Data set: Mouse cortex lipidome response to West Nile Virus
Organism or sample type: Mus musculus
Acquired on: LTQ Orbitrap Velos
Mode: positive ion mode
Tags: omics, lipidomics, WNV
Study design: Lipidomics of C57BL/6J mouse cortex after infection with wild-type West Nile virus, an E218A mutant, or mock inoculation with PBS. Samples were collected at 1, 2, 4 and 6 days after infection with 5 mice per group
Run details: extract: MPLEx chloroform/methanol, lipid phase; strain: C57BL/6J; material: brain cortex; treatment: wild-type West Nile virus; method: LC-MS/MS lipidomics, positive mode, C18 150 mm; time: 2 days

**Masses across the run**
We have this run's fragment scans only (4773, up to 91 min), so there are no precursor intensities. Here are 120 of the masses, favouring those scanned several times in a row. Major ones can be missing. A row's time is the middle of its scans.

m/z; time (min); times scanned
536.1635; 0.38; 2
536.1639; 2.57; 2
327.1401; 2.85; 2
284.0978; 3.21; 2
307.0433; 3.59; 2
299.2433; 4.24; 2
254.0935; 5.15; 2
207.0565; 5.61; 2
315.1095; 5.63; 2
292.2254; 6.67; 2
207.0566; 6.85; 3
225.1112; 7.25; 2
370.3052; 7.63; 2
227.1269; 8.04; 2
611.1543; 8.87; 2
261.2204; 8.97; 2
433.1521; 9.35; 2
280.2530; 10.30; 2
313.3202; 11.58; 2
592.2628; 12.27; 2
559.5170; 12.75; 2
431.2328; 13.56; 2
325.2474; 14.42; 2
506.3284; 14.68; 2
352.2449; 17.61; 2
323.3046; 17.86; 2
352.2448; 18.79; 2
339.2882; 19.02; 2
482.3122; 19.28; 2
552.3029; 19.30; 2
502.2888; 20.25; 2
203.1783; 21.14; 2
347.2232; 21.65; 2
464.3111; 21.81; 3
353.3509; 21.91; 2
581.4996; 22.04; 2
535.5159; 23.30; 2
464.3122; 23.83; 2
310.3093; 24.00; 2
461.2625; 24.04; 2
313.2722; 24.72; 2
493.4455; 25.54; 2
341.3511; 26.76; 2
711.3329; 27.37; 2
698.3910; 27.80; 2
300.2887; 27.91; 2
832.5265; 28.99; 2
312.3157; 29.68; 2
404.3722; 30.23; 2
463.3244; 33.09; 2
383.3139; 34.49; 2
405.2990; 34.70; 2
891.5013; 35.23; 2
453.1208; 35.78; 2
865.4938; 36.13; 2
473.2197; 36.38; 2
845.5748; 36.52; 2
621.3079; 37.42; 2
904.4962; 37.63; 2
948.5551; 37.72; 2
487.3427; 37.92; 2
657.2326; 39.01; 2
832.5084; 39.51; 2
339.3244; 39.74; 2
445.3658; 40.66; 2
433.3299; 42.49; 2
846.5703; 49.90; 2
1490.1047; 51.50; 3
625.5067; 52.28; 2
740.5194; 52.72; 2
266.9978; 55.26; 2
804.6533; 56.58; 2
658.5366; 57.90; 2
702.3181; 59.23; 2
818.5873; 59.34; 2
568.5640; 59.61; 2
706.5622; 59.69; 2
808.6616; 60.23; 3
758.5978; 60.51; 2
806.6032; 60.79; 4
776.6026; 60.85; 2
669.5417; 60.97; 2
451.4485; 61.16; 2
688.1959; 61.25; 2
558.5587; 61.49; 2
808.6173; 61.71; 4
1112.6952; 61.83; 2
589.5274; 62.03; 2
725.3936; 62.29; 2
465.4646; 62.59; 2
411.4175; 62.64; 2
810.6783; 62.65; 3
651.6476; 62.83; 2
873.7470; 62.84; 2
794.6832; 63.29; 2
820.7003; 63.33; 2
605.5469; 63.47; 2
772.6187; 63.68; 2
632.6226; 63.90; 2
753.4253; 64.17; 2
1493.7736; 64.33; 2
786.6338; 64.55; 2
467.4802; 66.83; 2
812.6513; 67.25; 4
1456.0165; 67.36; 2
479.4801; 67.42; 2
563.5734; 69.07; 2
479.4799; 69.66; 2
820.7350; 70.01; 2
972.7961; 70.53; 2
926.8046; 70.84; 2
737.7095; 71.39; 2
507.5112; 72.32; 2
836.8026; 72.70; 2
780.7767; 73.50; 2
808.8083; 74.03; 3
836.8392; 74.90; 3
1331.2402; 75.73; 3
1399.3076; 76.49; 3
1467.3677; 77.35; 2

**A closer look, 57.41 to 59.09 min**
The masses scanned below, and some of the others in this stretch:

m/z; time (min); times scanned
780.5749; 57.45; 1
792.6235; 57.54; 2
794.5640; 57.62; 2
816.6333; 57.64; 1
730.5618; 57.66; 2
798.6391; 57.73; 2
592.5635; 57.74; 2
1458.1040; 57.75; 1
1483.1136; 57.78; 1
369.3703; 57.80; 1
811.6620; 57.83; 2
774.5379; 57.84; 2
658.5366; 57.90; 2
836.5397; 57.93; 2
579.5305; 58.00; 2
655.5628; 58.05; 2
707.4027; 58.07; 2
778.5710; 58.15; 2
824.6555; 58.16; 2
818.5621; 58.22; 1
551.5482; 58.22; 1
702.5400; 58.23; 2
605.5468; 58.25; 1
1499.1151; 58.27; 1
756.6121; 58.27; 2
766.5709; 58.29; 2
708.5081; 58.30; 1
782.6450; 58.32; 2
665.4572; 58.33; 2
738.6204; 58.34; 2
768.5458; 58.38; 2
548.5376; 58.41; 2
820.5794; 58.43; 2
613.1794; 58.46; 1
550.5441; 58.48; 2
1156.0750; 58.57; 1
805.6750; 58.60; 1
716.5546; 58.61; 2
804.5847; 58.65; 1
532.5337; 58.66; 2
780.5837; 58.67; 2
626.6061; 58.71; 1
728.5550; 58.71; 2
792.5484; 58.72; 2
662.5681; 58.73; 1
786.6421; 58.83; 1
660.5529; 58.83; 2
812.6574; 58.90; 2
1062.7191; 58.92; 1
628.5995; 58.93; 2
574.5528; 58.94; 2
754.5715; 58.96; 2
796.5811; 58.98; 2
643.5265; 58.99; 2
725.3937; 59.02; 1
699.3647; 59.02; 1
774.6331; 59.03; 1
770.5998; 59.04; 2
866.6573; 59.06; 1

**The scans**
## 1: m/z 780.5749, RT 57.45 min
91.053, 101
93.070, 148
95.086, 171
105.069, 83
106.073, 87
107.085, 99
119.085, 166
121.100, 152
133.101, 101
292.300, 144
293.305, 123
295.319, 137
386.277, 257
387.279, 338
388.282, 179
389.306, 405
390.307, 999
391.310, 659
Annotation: Low-mass fragments fit 133.101 C10H13+, 119.085 C9H11+, 107.085 C8H11+, 105.069 C8H9+, 95.086 C7H11+, 93.070 C7H9+.

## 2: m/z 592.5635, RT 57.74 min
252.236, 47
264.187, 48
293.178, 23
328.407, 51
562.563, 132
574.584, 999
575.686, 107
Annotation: Composition C38H74NO3+; not identified further. This scan alone may not settle the call. Much of the strong signal is not assigned to this ion.

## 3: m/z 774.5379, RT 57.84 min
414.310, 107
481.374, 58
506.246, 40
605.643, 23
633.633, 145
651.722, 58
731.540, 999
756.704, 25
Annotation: Best ion formula, uncertain: C43H78NNaO7P+. This scan alone may not settle the call.

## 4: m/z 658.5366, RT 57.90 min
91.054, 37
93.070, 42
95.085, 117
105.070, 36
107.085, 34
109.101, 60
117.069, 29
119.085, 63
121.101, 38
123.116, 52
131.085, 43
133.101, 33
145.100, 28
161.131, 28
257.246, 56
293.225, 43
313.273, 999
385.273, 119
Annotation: Lipid DG 16:0_22:6 (C41H68O5, [M+NH4]+), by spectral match. Class: diacylglycerol.
Fragment ions:
  91.054 = C7H7+
  93.070 = C7H9+
  95.085 = C7H11+
  105.070 = C8H9+
  107.085 = C8H11+
  109.101 = C8H13+
  117.069 = C9H9+
  119.085 = C9H11+
  121.101 = C9H13+
  123.116 = C9H15+
  131.085 = C10H11+
  133.101 = C10H13+
  145.100 = C11H13+
  161.131 = C12H17+
  257.246 = C16H33O2+
  293.225 = C22H29+
  313.273 = C19H37O3+
  385.273 = C25H37O3+

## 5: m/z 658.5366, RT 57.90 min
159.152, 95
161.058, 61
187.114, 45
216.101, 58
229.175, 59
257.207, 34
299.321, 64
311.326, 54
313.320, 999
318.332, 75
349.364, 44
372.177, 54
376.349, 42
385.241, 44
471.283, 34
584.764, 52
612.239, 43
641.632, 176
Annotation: Composition C41H72NO5+; not identified further. This scan alone may not settle the call. Much of the strong signal is not assigned to this ion.

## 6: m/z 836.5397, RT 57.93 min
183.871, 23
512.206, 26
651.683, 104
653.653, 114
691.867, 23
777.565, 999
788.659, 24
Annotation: Best ion formula, uncertain: C46H79NO10P+. This scan alone may not settle the call. Much of the strong signal is not assigned to this ion.

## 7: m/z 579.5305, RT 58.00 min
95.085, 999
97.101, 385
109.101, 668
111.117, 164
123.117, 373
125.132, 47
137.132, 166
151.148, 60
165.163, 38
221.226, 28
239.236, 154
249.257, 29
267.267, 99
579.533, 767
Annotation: Best ion formula, uncertain: C37H71O4+.
Fragment ions:
  95.085 = C7H11+
  97.101 = C7H13+
  109.101 = C8H13+
  111.117 = C8H15+
  123.117 = C9H15+
  125.132 = C9H17+
  137.132 = C10H17+
  151.148 = C11H19+
  239.236 = C16H31O+
  267.267 = C18H35O+
  579.533 = C37H71O4+ (precursor)

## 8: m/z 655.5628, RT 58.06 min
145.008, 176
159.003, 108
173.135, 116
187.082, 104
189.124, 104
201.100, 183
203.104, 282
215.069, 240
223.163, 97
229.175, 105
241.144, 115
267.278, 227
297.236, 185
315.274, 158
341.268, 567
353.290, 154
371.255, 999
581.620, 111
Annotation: Composition C43H75O4+; not identified further. This scan alone may not settle the call.

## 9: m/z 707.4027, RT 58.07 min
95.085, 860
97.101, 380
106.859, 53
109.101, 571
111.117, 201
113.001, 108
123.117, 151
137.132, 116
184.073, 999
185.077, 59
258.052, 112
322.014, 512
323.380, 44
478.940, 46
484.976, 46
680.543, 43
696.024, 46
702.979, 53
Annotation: Low-mass fragments fit 137.132 C10H17+, 123.117 C9H15+, 111.117 C8H15+, 109.101 C8H13+, 97.101 C7H13+, 95.085 C7H11+.

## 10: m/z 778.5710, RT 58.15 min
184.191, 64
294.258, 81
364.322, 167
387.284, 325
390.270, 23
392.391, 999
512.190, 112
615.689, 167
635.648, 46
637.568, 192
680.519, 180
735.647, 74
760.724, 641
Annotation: Best ion formula, uncertain: C45H81NO7P+.

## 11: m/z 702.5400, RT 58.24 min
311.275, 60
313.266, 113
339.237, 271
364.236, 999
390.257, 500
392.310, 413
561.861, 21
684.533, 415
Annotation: Best ion formula, uncertain: C39H77NO7P+.
Fragment ions:
  684.533 = C39H75NO6P+ (H2O lost)

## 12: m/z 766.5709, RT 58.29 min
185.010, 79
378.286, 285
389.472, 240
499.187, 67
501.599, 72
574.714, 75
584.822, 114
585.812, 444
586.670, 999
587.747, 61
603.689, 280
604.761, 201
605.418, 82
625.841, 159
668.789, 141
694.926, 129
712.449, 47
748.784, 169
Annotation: Best ion formula, uncertain: C44H81NO7P+. Much of the strong signal is not assigned to this ion.

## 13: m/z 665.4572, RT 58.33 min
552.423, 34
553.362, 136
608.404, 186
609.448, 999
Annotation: Best ion formula, uncertain: C42H64O4P+. The selected precursor is its M+2 isotope peak.

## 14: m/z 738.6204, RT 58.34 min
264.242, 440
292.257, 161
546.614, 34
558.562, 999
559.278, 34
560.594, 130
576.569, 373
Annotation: C44H84NO7+; most likely C44H85NO8 as [M+H-H2O]+. No structure assigned. Likely class: Sphingolipids. This scan alone may not settle the call.
Fragment ions:
  558.562 = C38H72NO+ (C6H12O6 lost)
  576.569 = C38H74NO2+ (C6H10O5 lost)

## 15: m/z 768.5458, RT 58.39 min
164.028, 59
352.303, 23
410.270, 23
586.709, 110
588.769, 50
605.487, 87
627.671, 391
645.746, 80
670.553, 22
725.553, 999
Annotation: Composition C41H80NNaO8P+; not identified further. This scan alone may not settle the call. Much of the strong signal is not assigned to this ion.

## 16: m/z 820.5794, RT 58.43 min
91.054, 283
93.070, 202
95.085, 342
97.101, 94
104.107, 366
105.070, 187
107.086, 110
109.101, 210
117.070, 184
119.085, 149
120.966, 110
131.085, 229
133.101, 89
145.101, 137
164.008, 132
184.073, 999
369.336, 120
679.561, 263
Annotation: Composition C47H83NO8P+; not identified further. Likely class: Glycerophospholipids.
Fragment ions:
  91.054 = C7H7+
  93.070 = C7H9+
  95.085 = C7H11+
  97.101 = C7H13+
  104.107 = C5H14NO+
  105.070 = C8H9+
  107.086 = C8H11+
  109.101 = C8H13+
  117.070 = C9H9+
  119.085 = C9H11+
  131.085 = C10H11+
  133.101 = C10H13+
  145.101 = C11H13+
  184.073 = C5H15NO4P+
  369.336 = C23H45O3+

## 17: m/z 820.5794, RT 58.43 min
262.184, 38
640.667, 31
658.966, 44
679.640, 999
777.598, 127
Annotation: Composition C47H83NO8P+; not identified further. This scan alone may not settle the call.

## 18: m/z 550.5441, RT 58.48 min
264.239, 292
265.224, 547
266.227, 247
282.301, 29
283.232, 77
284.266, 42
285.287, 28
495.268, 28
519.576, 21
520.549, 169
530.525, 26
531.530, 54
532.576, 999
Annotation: Best ion formula, uncertain: C36H70NO2+. The selected precursor is its M+2 isotope peak.

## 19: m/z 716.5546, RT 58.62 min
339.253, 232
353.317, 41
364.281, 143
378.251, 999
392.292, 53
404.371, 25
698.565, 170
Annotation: Composition C40H79NO7P+; not identified further. Likely class: Glycerophospholipids. This scan alone may not settle the call.
Fragment ions:
  339.253 = C20H35O4+
  392.292 = C20H43NO4P+

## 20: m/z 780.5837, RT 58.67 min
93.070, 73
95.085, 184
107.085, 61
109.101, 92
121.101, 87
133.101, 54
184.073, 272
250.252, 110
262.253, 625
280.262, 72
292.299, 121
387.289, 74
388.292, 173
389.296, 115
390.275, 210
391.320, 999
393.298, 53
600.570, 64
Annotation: Best ion formula, uncertain: C45H83NO7P+. This scan alone may not settle the call.
Fragment ions:
  93.070 = C7H9+
  95.085 = C7H11+
  107.085 = C8H11+
  109.101 = C8H13+
  121.101 = C9H13+
  133.101 = C10H13+
  184.073 = C5H15NO4P+
  250.252 = C17H32N+
  262.253 = C18H32N+
  280.262 = C18H34NO+
  292.299 = C20H38N+
  387.289 = C25H39O3+
  390.275 = C20H41NO4P+
  391.320 = C25H43O3+
  393.298 = C24H41O4+
  600.570 = C40H74NO2+ (C5H9O5P lost)

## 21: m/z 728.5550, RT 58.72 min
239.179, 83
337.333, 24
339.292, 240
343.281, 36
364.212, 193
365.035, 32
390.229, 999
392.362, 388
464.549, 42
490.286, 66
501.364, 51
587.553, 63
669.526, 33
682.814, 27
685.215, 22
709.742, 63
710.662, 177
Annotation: Best ion formula, uncertain: C41H79NO7P+.

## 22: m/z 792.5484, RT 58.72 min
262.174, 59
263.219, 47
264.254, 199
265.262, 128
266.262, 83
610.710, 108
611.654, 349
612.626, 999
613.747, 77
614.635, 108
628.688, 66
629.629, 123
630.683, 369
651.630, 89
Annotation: Best ion formula, uncertain: C45H79NO8P+. This scan alone may not settle the call. Much of the strong signal is not assigned to this ion.

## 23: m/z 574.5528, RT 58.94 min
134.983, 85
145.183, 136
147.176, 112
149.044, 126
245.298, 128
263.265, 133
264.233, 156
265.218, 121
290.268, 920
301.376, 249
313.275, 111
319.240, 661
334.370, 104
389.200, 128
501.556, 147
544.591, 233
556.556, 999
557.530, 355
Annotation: Best ion formula, uncertain: C38H72NO2+. Much of the strong signal is not assigned to this ion.

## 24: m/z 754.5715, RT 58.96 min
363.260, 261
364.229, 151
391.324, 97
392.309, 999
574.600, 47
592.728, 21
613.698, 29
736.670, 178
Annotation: Best ion formula, uncertain: C43H81NO7P+. This scan alone may not settle the call.

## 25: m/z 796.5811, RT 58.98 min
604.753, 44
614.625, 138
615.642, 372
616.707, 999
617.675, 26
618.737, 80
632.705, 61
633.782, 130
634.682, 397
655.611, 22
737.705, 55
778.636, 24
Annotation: Composition C45H83NO8P+; not identified further. This scan alone may not settle the call. Much of the strong signal is not assigned to this ion.

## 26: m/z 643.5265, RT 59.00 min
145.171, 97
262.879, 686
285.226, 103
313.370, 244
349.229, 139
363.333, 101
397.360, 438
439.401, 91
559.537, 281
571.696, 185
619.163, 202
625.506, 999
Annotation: Composition C41H71O5+; not identified further. This scan alone may not settle the call.

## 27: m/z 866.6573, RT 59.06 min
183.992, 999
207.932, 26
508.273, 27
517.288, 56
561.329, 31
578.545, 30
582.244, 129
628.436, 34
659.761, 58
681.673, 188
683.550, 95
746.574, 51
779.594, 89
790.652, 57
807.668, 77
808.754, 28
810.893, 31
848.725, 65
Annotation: Tentatively the lipid PC 40:1 (C48H94NO8P, [M+Na]+).
Fragment ions:
  517.288 = C24H47NaO8P+
  681.673 = C44H89O4+ (C4H5NNaO4P lost)

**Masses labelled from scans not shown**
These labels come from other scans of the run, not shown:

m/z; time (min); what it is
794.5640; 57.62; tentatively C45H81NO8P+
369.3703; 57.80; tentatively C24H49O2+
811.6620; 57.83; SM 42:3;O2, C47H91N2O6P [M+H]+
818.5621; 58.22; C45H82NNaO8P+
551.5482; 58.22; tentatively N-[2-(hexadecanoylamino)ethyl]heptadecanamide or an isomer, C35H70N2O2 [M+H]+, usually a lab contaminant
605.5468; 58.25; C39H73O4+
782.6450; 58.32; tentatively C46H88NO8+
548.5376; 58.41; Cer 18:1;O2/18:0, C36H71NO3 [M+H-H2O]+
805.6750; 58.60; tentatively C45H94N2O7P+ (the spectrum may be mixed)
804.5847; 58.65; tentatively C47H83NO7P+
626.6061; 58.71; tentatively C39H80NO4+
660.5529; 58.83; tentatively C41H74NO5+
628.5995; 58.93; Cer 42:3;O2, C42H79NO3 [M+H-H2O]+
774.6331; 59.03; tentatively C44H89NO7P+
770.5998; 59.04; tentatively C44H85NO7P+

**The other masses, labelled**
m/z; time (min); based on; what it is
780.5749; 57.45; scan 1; unassigned
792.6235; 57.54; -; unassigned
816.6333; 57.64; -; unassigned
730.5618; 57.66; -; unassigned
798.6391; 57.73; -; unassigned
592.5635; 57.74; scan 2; probably C38H74NO3+ (the spectrum may be mixed)
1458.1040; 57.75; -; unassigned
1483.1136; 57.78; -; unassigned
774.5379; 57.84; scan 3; tentatively C43H78NNaO7P+
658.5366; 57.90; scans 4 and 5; putatively DG 16:0_22:6, C41H68O5 [M+NH4]+
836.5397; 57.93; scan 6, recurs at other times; tentatively C46H79NO10P+ (the spectrum may be mixed) (perhaps background, or a peak's tail)
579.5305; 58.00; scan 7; tentatively C37H71O4+
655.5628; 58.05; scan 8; probably C43H75O4+
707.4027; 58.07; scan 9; unassigned
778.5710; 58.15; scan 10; tentatively C45H81NO7P+
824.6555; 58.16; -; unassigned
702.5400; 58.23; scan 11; tentatively C39H77NO7P+
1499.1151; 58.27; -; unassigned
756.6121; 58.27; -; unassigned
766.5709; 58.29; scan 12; tentatively C44H81NO7P+ (the spectrum may be mixed)
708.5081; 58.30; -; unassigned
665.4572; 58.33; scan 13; perhaps an isotope peak of C42H64O4P+
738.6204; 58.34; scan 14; probably C44H85NO8 [M+H-H2O]+
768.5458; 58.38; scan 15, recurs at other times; probably C41H80NNaO8P+ (the spectrum may be mixed) (perhaps background, or a peak's tail)
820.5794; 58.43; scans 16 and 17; C47H83NO8P+
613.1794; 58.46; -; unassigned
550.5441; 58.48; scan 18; perhaps an isotope peak of C36H70NO2+
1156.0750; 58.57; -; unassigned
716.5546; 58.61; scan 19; probably C40H79NO7P+
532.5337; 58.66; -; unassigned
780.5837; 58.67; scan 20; tentatively C45H83NO7P+
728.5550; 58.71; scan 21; tentatively C41H79NO7P+
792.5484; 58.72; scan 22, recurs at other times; tentatively C45H79NO8P+ (the spectrum may be mixed) (perhaps background, or a peak's tail)
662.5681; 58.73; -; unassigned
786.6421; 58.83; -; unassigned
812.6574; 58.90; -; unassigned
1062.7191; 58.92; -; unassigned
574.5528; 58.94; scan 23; tentatively C38H72NO2+ (the spectrum may be mixed)
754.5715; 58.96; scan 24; tentatively C43H81NO7P+
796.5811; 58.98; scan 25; probably C45H83NO8P+ (the spectrum may be mixed)
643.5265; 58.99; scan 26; probably C41H71O5+
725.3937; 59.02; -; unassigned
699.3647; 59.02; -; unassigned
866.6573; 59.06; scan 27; tentatively PC 40:1, C48H94NO8P [M+Na]+